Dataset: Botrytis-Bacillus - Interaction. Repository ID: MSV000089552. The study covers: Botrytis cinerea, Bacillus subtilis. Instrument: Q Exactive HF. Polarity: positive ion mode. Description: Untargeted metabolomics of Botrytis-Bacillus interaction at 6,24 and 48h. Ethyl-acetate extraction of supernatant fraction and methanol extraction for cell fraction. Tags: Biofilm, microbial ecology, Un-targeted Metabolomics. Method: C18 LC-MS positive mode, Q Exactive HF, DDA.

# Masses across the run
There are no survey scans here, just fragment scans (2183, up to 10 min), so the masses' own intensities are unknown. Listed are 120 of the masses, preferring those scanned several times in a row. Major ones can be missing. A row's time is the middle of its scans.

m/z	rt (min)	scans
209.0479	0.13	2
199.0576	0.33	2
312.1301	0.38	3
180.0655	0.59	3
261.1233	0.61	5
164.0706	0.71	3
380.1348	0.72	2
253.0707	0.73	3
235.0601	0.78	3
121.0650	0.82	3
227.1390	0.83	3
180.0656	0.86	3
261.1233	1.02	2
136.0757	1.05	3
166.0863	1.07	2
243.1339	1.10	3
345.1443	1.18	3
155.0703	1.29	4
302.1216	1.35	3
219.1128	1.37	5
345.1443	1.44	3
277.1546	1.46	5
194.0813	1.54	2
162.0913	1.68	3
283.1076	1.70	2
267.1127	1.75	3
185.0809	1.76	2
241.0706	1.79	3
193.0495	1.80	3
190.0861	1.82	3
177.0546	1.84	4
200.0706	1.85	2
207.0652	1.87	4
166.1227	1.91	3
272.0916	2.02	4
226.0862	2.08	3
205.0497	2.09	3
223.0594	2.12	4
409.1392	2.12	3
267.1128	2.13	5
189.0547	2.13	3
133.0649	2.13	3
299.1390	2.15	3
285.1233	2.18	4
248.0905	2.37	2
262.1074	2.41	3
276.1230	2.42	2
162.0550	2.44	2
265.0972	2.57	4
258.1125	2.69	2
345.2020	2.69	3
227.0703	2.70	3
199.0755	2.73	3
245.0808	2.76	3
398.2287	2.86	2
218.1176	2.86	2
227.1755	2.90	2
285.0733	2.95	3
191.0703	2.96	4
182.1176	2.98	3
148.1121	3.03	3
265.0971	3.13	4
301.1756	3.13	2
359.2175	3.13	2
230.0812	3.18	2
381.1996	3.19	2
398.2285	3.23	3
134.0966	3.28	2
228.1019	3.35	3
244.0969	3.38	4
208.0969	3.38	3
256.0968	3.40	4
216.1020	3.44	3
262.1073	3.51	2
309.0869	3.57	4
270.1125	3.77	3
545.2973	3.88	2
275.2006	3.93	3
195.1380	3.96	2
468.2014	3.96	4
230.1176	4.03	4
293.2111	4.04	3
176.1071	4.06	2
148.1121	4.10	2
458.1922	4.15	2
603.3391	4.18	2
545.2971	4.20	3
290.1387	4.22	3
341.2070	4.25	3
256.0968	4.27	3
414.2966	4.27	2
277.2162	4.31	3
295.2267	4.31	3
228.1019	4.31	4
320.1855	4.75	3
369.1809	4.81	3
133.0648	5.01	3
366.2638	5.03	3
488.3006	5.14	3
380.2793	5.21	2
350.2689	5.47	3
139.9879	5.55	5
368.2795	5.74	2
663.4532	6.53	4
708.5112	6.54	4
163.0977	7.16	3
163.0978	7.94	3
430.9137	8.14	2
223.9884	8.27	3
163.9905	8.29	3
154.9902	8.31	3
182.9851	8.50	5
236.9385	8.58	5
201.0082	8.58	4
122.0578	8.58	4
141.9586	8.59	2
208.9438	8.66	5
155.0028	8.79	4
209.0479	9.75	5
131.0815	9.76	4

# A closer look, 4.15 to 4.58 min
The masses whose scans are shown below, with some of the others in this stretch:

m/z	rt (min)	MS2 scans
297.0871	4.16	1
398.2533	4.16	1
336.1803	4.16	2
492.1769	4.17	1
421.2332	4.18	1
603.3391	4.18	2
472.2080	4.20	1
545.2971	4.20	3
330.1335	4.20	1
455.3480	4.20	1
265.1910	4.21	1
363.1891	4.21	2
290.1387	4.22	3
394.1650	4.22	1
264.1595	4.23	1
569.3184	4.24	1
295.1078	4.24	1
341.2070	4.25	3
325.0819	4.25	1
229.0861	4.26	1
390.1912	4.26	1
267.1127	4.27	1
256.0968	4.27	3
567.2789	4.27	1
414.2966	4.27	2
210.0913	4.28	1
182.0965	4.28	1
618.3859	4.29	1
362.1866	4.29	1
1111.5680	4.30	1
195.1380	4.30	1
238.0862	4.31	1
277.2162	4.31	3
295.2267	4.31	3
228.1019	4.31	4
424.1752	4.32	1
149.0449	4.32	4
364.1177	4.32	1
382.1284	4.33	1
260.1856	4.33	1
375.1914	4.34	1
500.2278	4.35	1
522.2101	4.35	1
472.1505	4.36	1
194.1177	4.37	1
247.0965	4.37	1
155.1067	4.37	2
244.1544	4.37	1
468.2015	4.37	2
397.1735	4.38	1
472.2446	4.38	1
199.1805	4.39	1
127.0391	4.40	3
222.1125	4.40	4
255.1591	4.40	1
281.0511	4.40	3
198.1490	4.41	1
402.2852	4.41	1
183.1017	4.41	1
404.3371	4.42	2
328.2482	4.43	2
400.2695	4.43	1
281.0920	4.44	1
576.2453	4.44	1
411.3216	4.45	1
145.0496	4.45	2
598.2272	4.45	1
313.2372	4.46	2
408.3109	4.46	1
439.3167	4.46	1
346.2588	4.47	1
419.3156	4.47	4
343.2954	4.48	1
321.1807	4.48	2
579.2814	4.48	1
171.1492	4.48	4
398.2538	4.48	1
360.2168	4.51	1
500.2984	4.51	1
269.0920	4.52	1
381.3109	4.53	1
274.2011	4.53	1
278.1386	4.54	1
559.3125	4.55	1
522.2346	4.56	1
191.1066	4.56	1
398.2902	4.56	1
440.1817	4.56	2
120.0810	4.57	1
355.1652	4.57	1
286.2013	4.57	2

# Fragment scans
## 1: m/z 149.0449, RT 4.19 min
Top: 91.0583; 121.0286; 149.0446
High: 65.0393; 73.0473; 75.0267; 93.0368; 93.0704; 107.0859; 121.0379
Unknown.

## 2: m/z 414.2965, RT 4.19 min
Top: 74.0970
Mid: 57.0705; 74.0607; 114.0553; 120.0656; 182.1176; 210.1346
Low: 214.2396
Candidate ion formulas, none certain: C21H40N3O5+ 0.74. Top candidate: [M+H]+ of C21H39N3O5. Under C21H40N3O5+: assigned product ions: 210.1346 C8H20NO5+, 182.1176 C10H16NO2+, 120.0656 C4H10NO3+, 114.0553 C5H8NO2+, 74.0970 C4H12N+, 74.0607 C3H8NO+, 57.0705 C4H9+.

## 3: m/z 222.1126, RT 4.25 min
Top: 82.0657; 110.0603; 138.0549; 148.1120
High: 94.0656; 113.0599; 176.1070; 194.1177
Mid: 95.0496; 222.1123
Likely formula C12H15NO3 ([M+H]+, ion C12H16NO3+).
Fragment ions: 222.1123 precursor; 194.1177 C11H16NO2+ loss of CO; 176.1070 C11H14NO+ loss of CH2O2; 148.1120 C10H14N+ loss of C2H2O3; 138.0549 C7H8NO2+ loss of C5H8O; 113.0599 C6H9O2+ loss of C6H7NO; 110.0603 C6H8NO+ loss of C6H8O2; 95.0496 C6H7O+ loss of C6H9NO2; 94.0656 C6H8N+ loss of C6H8O3; 82.0657 C5H8N+ loss of C7H8O3
Possible structures for C12H15NO3 [M+H]+ (probability): CCC(C)C1C(=O)OCc2ccc(C=O)n21, p=0.24; Cc1ccc(C=O)n1C1C(=O)OC(C)C1C (in silico), p=0.03; something else, p=0.73

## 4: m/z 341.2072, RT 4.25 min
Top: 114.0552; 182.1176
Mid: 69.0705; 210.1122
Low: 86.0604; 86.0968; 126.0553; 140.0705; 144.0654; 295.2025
Likely formula C17H28N2O5 ([M+H]+, ion C17H29N2O5+). Class: Carboxylic acids and derivatives.
Fragment ions: 210.1122 C11H16NO3+ loss of C6H13NO2; 182.1176 C10H16NO2+ loss of C7H13NO3; 114.0552 C5H8NO2+; 69.0705 C5H9+

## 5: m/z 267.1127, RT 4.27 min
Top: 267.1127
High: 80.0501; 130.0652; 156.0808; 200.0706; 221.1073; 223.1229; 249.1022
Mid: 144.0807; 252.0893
Ion formula C16H15N2O2+; adduct and structure open.
Fragment ions: 267.1127 precursor; 252.0893 C15H12N2O2+•; 249.1022 C16H13N2O+ loss of H2O; 223.1229 C15H15N2+ loss of CO2; 221.1073 C15H13N2+ loss of CH2O2; 200.0706 C12H10NO2+ loss of C4H5N; 156.0808 C11H10N+ loss of C5H5NO2; 144.0807 C10H10N+ loss of C6H5NO2; 130.0652 C9H8N+ loss of C7H7NO2; 80.0501 C5H6N+ loss of C11H9NO2

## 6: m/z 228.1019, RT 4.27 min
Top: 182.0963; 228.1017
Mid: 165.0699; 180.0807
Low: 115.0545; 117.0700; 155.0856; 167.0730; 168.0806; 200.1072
Ion formula C14H14NO2+; adduct and structure open.
Fragment ions: 228.1017 precursor; 182.0963 C13H12N+ loss of CH2O2; 180.0807 C13H10N+ loss of CH4O2; 165.0699 C13H9+ loss of CH5NO2

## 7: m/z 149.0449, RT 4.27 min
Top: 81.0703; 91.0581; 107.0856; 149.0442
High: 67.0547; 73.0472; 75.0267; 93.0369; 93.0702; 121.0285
Unknown.

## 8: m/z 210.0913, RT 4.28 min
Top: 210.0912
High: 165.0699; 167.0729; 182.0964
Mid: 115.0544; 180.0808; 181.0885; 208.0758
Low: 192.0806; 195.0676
Ion formula C14H12NO+; adduct and structure open.
Fragment ions: 210.0912 precursor; 192.0806 C14H10N+ loss of H2O; 182.0964 C13H12N+ loss of CO; 181.0885 C13H11N+•; 180.0808 C13H10N+ loss of CH2O; 167.0729 C12H9N+•; 165.0699 C13H9+ loss of CH3NO; 115.0544 C9H7+ loss of C5H5NO

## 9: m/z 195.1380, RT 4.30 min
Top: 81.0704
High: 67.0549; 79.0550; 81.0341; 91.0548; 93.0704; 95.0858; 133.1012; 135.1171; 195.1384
Ion formula C12H19O2+; adduct and structure open.
Fragment ions: 195.1384 precursor; 135.1171 C10H15+ loss of C2H4O2; 133.1012 C10H13+ loss of C2H6O2; 95.0858 C7H11+ loss of C5H8O2; 93.0704 C7H9+ loss of C5H10O2; 91.0548 C7H7+ loss of C5H12O2; 81.0704 C6H9+ loss of C6H10O2; 81.0341 C5H5O+ loss of C7H14O; 79.0550 C6H7+ loss of C6H12O2; 67.0549 C5H7+ loss of C7H12O2

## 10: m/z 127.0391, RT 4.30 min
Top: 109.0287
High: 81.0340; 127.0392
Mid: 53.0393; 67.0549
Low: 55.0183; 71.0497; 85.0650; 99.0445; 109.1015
Ion formula C6H7O3+; adduct and structure open.
Fragment ions: 127.0392 precursor; 109.0287 C6H5O2+ loss of H2O; 81.0340 C5H5O+ loss of CH2O2; 53.0393 C4H5+ loss of C2H2O3

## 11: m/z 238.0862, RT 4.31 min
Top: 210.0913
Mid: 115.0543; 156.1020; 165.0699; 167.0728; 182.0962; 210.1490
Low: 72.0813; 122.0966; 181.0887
Ion formula C15H12NO2+; adduct and structure open.
Fragment ions: 210.0913 C14H12NO+ loss of CO; 182.0962 C13H12N+ loss of C2O2; 165.0699 C13H9+ loss of C2H3NO2; 115.0543 C9H7+ loss of C6H5NO2

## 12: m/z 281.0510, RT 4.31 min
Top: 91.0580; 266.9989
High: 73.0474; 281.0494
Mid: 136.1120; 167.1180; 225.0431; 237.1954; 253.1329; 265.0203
Reads as siloxane background ion.

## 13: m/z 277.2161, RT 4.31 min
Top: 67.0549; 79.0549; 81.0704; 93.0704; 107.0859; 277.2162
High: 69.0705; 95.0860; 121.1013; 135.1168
Ion formula C18H29O2+; adduct and structure open.
Fragment ions: 277.2162 precursor; 135.1168 C10H15+ loss of C8H14O2; 121.1013 C9H13+ loss of C9H16O2; 107.0859 C8H11+ loss of C10H18O2; 95.0860 C7H11+ loss of C11H18O2; 93.0704 C7H9+ loss of C11H20O2; 81.0704 C6H9+ loss of C12H20O2; 79.0549 C6H7+ loss of C12H22O2; 69.0705 C5H9+; 67.0549 C5H7+

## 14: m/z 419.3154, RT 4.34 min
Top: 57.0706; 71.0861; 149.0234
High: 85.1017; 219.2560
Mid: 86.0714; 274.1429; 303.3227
Likely formula C26H42O4 ([M+H]+, ion C26H43O4+).
Fragment ions: 149.0234 C8H5O3+; 85.1017 C6H13+; 71.0861 C5H11+; 57.0706 C4H9+

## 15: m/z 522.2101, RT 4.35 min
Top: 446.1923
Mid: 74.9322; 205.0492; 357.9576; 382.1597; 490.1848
Best ion formula, uncertain: C27H33NNaO8+.

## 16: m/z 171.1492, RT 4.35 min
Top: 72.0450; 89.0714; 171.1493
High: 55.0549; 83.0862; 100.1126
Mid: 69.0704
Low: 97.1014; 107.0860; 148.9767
Likely formula C9H18N2O ([M+H]+, ion C9H19N2O+).
Fragment ions: 171.1493 precursor; 100.1126 C6H14N+ loss of C3H5NO; 89.0714 C3H9N2O+ loss of C6H10; 83.0862 C6H11+ loss of C3H8N2O; 72.0450 C3H6NO+ loss of C6H13N; 69.0704 C5H9+ loss of C4H10N2O; 55.0549 C4H7+ loss of C5H12N2O
Possible structures for C9H18N2O [M+H]+ (probability): 3-Cyclohexyl-1,1-dimethylurea, CN(C)C(=O)NC1CCCCC1, p=0.28; something else, p=0.72

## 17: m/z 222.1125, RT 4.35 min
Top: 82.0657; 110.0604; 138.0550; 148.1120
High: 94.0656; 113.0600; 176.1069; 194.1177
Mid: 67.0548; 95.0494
Likely formula C12H15NO3 ([M+H]+, ion C12H16NO3+).
Fragment ions: 194.1177 C11H16NO2+ loss of CO; 176.1069 C11H14NO+ loss of CH2O2; 148.1120 C10H14N+ loss of C2H2O3; 138.0550 C7H8NO2+ loss of C5H8O; 113.0600 C6H9O2+ loss of C6H7NO; 110.0604 C6H8NO+ loss of C6H8O2; 95.0494 C6H7O+ loss of C6H9NO2; 94.0656 C6H8N+ loss of C6H8O3; 82.0657 C5H8N+ loss of C7H8O3; 67.0548 C5H7+ loss of C7H9NO3
Possible structures for C12H15NO3 [M+H]+ (probability): CCC(C)C1C(=O)OCc2ccc(C=O)n21, p=0.24; Cc1ccc(C=O)n1C1C(=O)OC(C)C1C (in silico), p=0.03; something else, p=0.73

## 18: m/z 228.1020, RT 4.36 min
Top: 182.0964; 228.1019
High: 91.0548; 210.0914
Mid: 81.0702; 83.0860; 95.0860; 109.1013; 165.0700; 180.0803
Ion formula C14H14NO2+; adduct and structure open.
Fragment ions: 228.1019 precursor; 210.0914 C14H12NO+ loss of H2O; 182.0964 C13H12N+ loss of CH2O2; 180.0803 C13H10N+ loss of CH4O2; 165.0700 C13H9+ loss of CH5NO2; 91.0548 C7H7+ loss of C7H7NO2; 81.0702 C6H9+ loss of C8H5NO2

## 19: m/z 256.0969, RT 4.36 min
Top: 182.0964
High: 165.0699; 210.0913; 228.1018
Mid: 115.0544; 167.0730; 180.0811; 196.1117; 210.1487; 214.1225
Likely formula C15H13NO3 ([M+H]+, ion C15H14NO3+).
Fragment ions: 228.1018 C14H14NO2+ loss of CO; 210.0913 C14H12NO+ loss of CH2O2; 182.0964 C13H12N+ loss of C2H2O3; 180.0811 C13H10N+ loss of C2H4O3; 165.0699 C13H9+ loss of C2H5NO3; 115.0544 C9H7+ loss of C6H7NO3
Possible structures for C15H13NO3 [M+H]+ (probability): O=Cc1ccc2n1C(Cc1ccccc1)C(=O)OC2, p=0.31; something else, p=0.69

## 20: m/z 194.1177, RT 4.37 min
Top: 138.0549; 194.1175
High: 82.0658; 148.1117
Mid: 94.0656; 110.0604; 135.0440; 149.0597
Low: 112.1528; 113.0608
Ion formula C11H16NO2+; adduct and structure open. Possibly formed in the source.
Fragment ions: 194.1175 precursor; 149.0597 C9H9O2+ loss of C2H7N; 148.1117 C10H14N+ loss of CH2O2; 138.0549 C7H8NO2+ loss of C4H8; 135.0440 C8H7O2+ loss of C3H9N; 113.0608 C6H9O2+ loss of C5H7N; 110.0604 C6H8NO+ loss of C5H8O; 94.0656 C6H8N+ loss of C5H8O2; 82.0658 C5H8N+ loss of C6H8O2

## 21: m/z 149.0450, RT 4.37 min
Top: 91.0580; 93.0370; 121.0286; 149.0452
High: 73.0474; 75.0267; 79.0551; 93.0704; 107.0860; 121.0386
Unassigned.

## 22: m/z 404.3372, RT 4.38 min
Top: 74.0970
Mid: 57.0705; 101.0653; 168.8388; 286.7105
Best ion formula, uncertain: C22H46NO5+.
Fragment ions: 74.0970 C4H12N+; 57.0705 C4H9+
Possible structures for C22H42O5 [M+NH4]+ (probability): hexyl 2-(2-dodecoxy-2-oxoethoxy)acetate, CCCCCCCCCCCCOC(=O)COCC(=O)OCCCCCC, p=0.08; dodecyl 2-[2-(2-methylpentoxy)-2-oxoethoxy]acetate, CCCCCCCCCCCCOC(=O)COCC(=O)OCC(C)CCC, p=0.06; hexadecyl 2,4-dihydroxy-2-methyl-3-oxopentanoate, CCCCCCCCCCCCCCCCOC(=O)C(C)(O)C(=O)C(C)O, p=0.03; something else, p=0.83

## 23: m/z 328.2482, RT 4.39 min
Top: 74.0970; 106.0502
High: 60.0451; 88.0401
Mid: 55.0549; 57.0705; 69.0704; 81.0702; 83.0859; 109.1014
Likely formula C18H33NO4 ([M+H]+, ion C18H34NO4+).
Fragment ions: 109.1014 C8H13+; 106.0502 C3H8NO3+; 88.0401 C3H6NO2+; 83.0859 C6H11+; 81.0702 C6H9+; 74.0970 C4H12N+; 69.0704 C5H9+; 60.0451 C2H6NO+; 57.0705 C4H9+; 55.0549 C4H7+

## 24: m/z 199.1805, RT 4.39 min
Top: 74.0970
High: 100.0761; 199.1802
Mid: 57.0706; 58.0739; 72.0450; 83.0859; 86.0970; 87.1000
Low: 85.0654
Likely formula C11H22N2O ([M+H]+, ion C11H23N2O+).
Fragment ions: 199.1802 precursor; 100.0761 C5H10NO+ loss of C6H13N; 86.0970 C5H12N+ loss of C6H11NO; 83.0859 C6H11+ loss of C5H12N2O; 74.0970 C4H12N+ loss of C7H11NO; 72.0450 C3H6NO+ loss of C8H17N; 57.0706 C4H9+ loss of C7H14N2O
Possible structures for C11H22N2O [M+H]+ (probability): 3-cyclohexyl-1,1-diethylurea, CCN(CC)C(=O)NC1CCCCC1, p=0.20; something else, p=0.80

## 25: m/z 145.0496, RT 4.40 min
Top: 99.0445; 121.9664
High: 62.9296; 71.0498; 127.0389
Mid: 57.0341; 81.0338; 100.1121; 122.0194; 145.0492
Ion formula C6H9O4+; adduct and structure open. Possibly formed in the source.
Fragment ions: 145.0492 precursor; 127.0389 C6H7O3+ loss of H2O; 99.0445 C5H7O2+ loss of CH2O2; 81.0338 C5H5O+ loss of CH2O2 + H2O; 71.0498 C4H7O+ loss of C2H2O3; 57.0341 C3H5O+ loss of C3H4O3

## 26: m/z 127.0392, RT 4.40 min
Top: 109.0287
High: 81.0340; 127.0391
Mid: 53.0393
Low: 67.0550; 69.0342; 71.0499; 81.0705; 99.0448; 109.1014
Ion formula C6H7O3+; adduct and structure open.
Fragment ions: 127.0391 precursor; 109.0287 C6H5O2+ loss of H2O; 81.0340 C5H5O+ loss of CH2O2; 53.0393 C4H5+ loss of C2H2O3

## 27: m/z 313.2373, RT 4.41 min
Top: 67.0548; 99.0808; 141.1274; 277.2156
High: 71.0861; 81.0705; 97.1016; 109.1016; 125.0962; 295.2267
Ion formula C18H33O4+; adduct and structure open.
Fragment ions: 295.2267 C18H31O3+ loss of H2O; 141.1274 C9H17O+ loss of C9H16O3; 125.0962 C8H13O+ loss of C10H20O3; 109.1016 C8H13+; 99.0808 C6H11O+; 97.1016 C7H13+; 81.0705 C6H9+; 71.0861 C5H11+; 67.0548 C5H7+
Possible structures for C18H32O4 [M+H]+ (probability): CCCCCC(=O)CCCC(=O)CCCCCCCC(=O)O (in silico), p=0.08; something else, p=0.92

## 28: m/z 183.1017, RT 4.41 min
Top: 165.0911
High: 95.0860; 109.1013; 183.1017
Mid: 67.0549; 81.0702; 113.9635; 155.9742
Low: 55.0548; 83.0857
Likely formula C10H14O3 ([M+H]+, ion C10H15O3+).
Fragment ions: 183.1017 precursor; 165.0911 C10H13O2+ loss of H2O; 109.1013 C8H13+ loss of C2H2O3; 95.0860 C7H11+ loss of C3H4O3; 81.0702 C6H9+ loss of C4H6O3; 67.0549 C5H7+ loss of C5H8O3

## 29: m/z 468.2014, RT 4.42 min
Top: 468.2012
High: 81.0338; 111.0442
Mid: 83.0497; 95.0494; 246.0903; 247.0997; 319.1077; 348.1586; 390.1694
Best ion formula, uncertain: C26H30NO7+.
Fragment ions: 468.2012 precursor; 390.1694 C21H26O7+•; 348.1586 C19H24O6+•; 247.0997 C17H13NO+•; 111.0442 C6H7O2+; 95.0494 C6H7O+; 83.0497 C5H7O+; 81.0338 C5H5O+

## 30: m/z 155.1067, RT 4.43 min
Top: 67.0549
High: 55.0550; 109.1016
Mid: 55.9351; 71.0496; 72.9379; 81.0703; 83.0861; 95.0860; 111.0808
Likely formula C9H14O2 ([M+H]+, ion C9H15O2+).
Fragment ions: 111.0808 C7H11O+ loss of C2H4O; 109.1016 C8H13+ loss of CH2O2; 95.0860 C7H11+ loss of C2H4O2; 83.0861 C6H11+ loss of C3H4O2; 81.0703 C6H9+ loss of C3H6O2; 71.0496 C4H7O+ loss of C5H8O; 67.0549 C5H7+ loss of C4H8O2; 55.0550 C4H7+ loss of C5H8O2

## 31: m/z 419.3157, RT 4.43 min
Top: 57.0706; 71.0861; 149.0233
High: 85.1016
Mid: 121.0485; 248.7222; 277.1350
Likely formula C26H42O4 ([M+H]+, ion C26H43O4+).
Fragment ions: 149.0233 C8H5O3+; 85.1016 C6H13+; 71.0861 C5H11+; 57.0706 C4H9+

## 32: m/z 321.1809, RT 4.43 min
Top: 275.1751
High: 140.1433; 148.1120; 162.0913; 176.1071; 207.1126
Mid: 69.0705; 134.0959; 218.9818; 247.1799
Ion formula C17H25N2O4+; adduct and structure open.
Fragment ions: 275.1751 C16H23N2O2+ loss of CH2O2; 207.1126 C11H15N2O2+ loss of C6H10O2; 176.1071 C11H14NO+ loss of C6H11NO3; 162.0913 C10H12NO+ loss of C7H13NO3; 148.1120 C10H14N+ loss of C7H11NO4; 140.1433 C9H18N+ loss of C8H7NO4; 134.0959 C9H12N+ loss of C8H13NO4; 69.0705 C5H9+

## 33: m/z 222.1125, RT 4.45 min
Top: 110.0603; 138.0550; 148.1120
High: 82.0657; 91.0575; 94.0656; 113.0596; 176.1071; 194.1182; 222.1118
Likely formula C12H15NO3 ([M+H]+, ion C12H16NO3+).
Fragment ions: 222.1118 precursor; 194.1182 C11H16NO2+ loss of CO; 176.1071 C11H14NO+ loss of CH2O2; 148.1120 C10H14N+ loss of C2H2O3; 138.0550 C7H8NO2+ loss of C5H8O; 113.0596 C6H9O2+ loss of C6H7NO; 110.0603 C6H8NO+ loss of C6H8O2; 94.0656 C6H8N+ loss of C6H8O3; 82.0657 C5H8N+ loss of C7H8O3
Possible structures for C12H15NO3 [M+H]+ (probability): CCC(C)C1C(=O)OCc2ccc(C=O)n21, p=0.24; Cc1ccc(C=O)n1C1C(=O)OC(C)C1C (in silico), p=0.03; something else, p=0.73

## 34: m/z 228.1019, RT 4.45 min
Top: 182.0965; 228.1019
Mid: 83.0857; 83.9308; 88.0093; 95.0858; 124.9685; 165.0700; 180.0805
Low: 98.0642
Ion formula C14H14NO2+; adduct and structure open.
Fragment ions: 228.1019 precursor; 182.0965 C13H12N+ loss of CH2O2; 180.0805 C13H10N+ loss of CH4O2; 165.0700 C13H9+ loss of CH5NO2

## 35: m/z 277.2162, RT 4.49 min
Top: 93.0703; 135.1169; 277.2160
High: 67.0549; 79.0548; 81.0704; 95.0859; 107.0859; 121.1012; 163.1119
Ion formula C18H29O2+; adduct and structure open.
Fragment ions: 277.2160 precursor; 163.1119 C11H15O+ loss of C7H14O; 135.1169 C10H15+ loss of C8H14O2; 121.1012 C9H13+ loss of C9H16O2; 107.0859 C8H11+ loss of C10H18O2; 95.0859 C7H11+ loss of C11H18O2; 93.0703 C7H9+ loss of C11H20O2; 81.0704 C6H9+ loss of C12H20O2; 79.0548 C6H7+ loss of C12H22O2; 67.0549 C5H7+

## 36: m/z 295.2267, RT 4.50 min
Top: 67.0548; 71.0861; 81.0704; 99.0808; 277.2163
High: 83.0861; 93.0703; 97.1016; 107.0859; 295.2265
Ion formula C18H31O3+; adduct and structure open.
Fragment ions: 295.2265 precursor; 277.2163 C18H29O2+ loss of H2O; 107.0859 C8H11+ loss of C10H20O3; 99.0808 C6H11O+ loss of C12H20O2; 97.1016 C7H13+ loss of C11H18O3; 93.0703 C7H9+; 83.0861 C6H11+; 81.0704 C6H9+; 71.0861 C5H11+; 67.0548 C5H7+

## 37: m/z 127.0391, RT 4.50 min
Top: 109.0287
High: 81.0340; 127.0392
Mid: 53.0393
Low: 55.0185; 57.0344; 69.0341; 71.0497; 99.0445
Ion formula C6H7O3+; adduct and structure open.
Fragment ions: 127.0392 precursor; 109.0287 C6H5O2+ loss of H2O; 81.0340 C5H5O+ loss of CH2O2; 53.0393 C4H5+ loss of C2H2O3

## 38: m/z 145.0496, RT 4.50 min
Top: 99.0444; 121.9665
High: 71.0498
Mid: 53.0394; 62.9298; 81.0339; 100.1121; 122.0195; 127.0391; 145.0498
Ion formula C6H9O4+; adduct and structure open. Possibly formed in the source.
Fragment ions: 145.0498 precursor; 127.0391 C6H7O3+ loss of H2O; 99.0444 C5H7O2+ loss of CH2O2; 81.0339 C5H5O+ loss of CH2O2 + H2O; 71.0498 C4H7O+ loss of C2H2O3; 53.0394 C4H5+ loss of C2H4O4

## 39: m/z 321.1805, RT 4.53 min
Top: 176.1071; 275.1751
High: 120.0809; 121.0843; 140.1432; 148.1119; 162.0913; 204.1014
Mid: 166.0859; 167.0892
Best ion formula, uncertain: C17H25N2O4+.
Fragment ions: 275.1751 C16H23N2O2+ loss of CH2O2; 204.1014 C12H14NO2+ loss of C5H11NO2; 176.1071 C11H14NO+ loss of C6H11NO3; 166.0859 C9H12NO2+ loss of C8H13NO2; 162.0913 C10H12NO+ loss of C7H13NO3; 148.1119 C10H14N+ loss of C7H11NO4; 140.1432 C9H18N+ loss of C8H7NO4; 120.0809 C8H10N+

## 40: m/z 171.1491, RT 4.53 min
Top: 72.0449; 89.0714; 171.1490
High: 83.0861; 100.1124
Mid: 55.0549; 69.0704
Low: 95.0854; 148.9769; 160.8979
Likely formula C9H18N2O ([M+H]+, ion C9H19N2O+).
Fragment ions: 171.1490 precursor; 100.1124 C6H14N+ loss of C3H5NO; 89.0714 C3H9N2O+ loss of C6H10; 83.0861 C6H11+ loss of C3H8N2O; 72.0449 C3H6NO+ loss of C6H13N; 69.0704 C5H9+ loss of C4H10N2O; 55.0549 C4H7+ loss of C5H12N2O
Possible structures for C9H18N2O [M+H]+ (probability): 3-Cyclohexyl-1,1-dimethylurea, CN(C)C(=O)NC1CCCCC1, p=0.28; something else, p=0.72

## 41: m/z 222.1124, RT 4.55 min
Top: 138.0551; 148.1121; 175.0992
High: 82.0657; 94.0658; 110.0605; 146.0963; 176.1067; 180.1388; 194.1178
Likely formula C12H15NO3 ([M+H]+, ion C12H16NO3+).
Fragment ions: 194.1178 C11H16NO2+ loss of CO; 176.1067 C11H14NO+ loss of CH2O2; 175.0992 C11H13NO+•; 148.1121 C10H14N+ loss of C2H2O3; 146.0963 C10H12N+ loss of C2H4O3; 138.0551 C7H8NO2+ loss of C5H8O; 110.0605 C6H8NO+ loss of C6H8O2; 94.0658 C6H8N+ loss of C6H8O3; 82.0657 C5H8N+ loss of C7H8O3
Possible structures for C12H15NO3 [M+H]+ (probability): CCC(C)C1C(=O)OCc2ccc(C=O)n21, p=0.23; Cc1ccc(C=O)n1C1C(=O)OC(C)C1C (in silico), p=0.03; something else, p=0.74

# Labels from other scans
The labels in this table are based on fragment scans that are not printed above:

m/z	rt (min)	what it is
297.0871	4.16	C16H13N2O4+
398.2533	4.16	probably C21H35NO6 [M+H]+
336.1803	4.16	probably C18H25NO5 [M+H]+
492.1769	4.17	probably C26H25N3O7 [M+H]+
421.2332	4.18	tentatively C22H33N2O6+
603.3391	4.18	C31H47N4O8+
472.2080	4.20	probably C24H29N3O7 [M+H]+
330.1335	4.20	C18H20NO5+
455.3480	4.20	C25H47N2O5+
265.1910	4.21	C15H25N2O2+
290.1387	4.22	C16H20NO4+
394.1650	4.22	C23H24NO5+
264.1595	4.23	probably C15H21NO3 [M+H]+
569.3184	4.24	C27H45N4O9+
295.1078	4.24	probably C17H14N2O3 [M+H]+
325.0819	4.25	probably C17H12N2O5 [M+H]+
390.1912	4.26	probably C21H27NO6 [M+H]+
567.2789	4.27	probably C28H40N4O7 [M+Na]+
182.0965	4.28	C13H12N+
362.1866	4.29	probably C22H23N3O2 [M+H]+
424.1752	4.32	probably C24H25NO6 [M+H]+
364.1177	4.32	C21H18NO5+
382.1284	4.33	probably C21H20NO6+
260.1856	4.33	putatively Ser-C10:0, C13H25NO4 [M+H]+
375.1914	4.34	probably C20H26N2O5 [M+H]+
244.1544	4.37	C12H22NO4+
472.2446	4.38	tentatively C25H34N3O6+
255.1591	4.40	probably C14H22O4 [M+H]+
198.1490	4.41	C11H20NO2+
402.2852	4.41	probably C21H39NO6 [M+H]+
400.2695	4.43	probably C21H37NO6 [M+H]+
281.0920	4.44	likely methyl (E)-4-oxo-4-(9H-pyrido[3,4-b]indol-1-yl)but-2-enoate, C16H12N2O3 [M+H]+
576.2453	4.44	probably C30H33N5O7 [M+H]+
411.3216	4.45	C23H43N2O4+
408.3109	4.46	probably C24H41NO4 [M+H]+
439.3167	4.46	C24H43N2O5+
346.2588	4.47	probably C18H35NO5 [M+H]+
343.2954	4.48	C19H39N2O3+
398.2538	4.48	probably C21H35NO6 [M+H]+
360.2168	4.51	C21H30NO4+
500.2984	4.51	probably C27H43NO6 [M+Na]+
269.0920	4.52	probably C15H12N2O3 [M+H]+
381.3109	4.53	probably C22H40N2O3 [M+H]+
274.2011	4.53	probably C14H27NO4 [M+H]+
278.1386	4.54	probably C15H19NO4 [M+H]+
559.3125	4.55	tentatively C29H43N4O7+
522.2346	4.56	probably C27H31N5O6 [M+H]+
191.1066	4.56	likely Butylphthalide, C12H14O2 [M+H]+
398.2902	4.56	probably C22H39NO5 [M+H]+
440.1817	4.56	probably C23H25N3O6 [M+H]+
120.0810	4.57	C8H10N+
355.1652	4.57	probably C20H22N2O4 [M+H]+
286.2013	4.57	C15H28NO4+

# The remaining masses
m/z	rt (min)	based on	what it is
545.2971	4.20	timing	probably [M+H]+ of the molecule that gives 567.2789 (C28H40N4O7)
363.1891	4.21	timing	probably [M+Na]+ of the molecule that gives 341.2070 (C17H28N2O5)
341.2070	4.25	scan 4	probably C17H28N2O5 [M+H]+
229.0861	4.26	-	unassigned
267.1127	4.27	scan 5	C16H15N2O2+
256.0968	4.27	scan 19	probably C15H13NO3 [M+H]+
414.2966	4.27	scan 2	unassigned
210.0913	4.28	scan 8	C14H12NO+
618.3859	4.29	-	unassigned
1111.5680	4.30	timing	probably [2M+Na]+ of the molecule that gives 567.2789 (C28H40N4O7)
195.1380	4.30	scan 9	C12H19O2+
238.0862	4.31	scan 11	C15H12NO2+
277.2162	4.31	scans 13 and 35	C18H29O2+
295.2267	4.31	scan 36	C18H31O3+
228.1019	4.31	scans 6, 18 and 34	C14H14NO2+
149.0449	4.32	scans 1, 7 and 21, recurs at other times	unassigned (perhaps background, or a peak's tail)
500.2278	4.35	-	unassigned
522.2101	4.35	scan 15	tentatively C27H33NNaO8+
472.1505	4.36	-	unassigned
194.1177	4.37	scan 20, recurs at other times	C11H16NO2+ (perhaps background, or a peak's tail)
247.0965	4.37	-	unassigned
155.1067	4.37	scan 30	probably C9H14O2 [M+H]+
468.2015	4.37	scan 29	tentatively C26H30NO7+
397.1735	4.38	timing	probably [M+Na]+ of the molecule that gives 375.1914 (C20H26N2O5)
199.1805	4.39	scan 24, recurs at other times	probably C11H22N2O [M+H]+ (perhaps background, or a peak's tail)
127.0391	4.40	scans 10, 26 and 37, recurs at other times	C6H7O3+ (perhaps background, or a peak's tail)
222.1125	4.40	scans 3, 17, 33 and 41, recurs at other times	probably C12H15NO3 [M+H]+ (perhaps background, or a peak's tail)
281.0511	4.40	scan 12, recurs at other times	probably a siloxane background ion (perhaps background, or a peak's tail)
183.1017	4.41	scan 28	probably C10H14O3 [M+H]+
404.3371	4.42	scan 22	tentatively C22H46NO5+
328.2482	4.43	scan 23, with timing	probably [M+H-H2O]+ of the molecule that gives 346.2588 (C18H35NO5)
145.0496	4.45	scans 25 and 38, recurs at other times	C6H9O4+ (perhaps background, or a peak's tail)
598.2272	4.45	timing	probably [M+Na]+ of the molecule that gives 576.2453 (C30H33N5O7)
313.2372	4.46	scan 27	C18H33O4+
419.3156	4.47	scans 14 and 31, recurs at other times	probably C26H42O4 [M+H]+ (perhaps background, or a peak's tail)
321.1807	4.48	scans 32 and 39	C17H25N2O4+
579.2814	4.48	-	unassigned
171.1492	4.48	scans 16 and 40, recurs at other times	probably C9H18N2O [M+H]+ (perhaps background, or a peak's tail)

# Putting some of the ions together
- At 4.25 min, 2 masses probably come from one molecule, C17H28N2O5: 341.2070 [M+H]+ and 363.1891 [M+Na]+.
- At 4.27 min, 3 masses probably come from one molecule, C28H40N4O7: 567.2789 [M+Na]+, 545.2971 [M+H]+ and 1111.5680 [2M+Na]+.
- At 4.34 min, 2 masses probably come from one molecule, C20H26N2O5: 375.1914 [M+H]+ and 397.1735 [M+Na]+.
- At 4.44 min, 2 masses probably come from one molecule, C30H33N5O7: 576.2453 [M+H]+ and 598.2272 [M+Na]+.
- At 4.47 min, 2 masses probably come from one molecule, C18H35NO5: 346.2588 [M+H]+ and 328.2482 [M+H-H2O]+.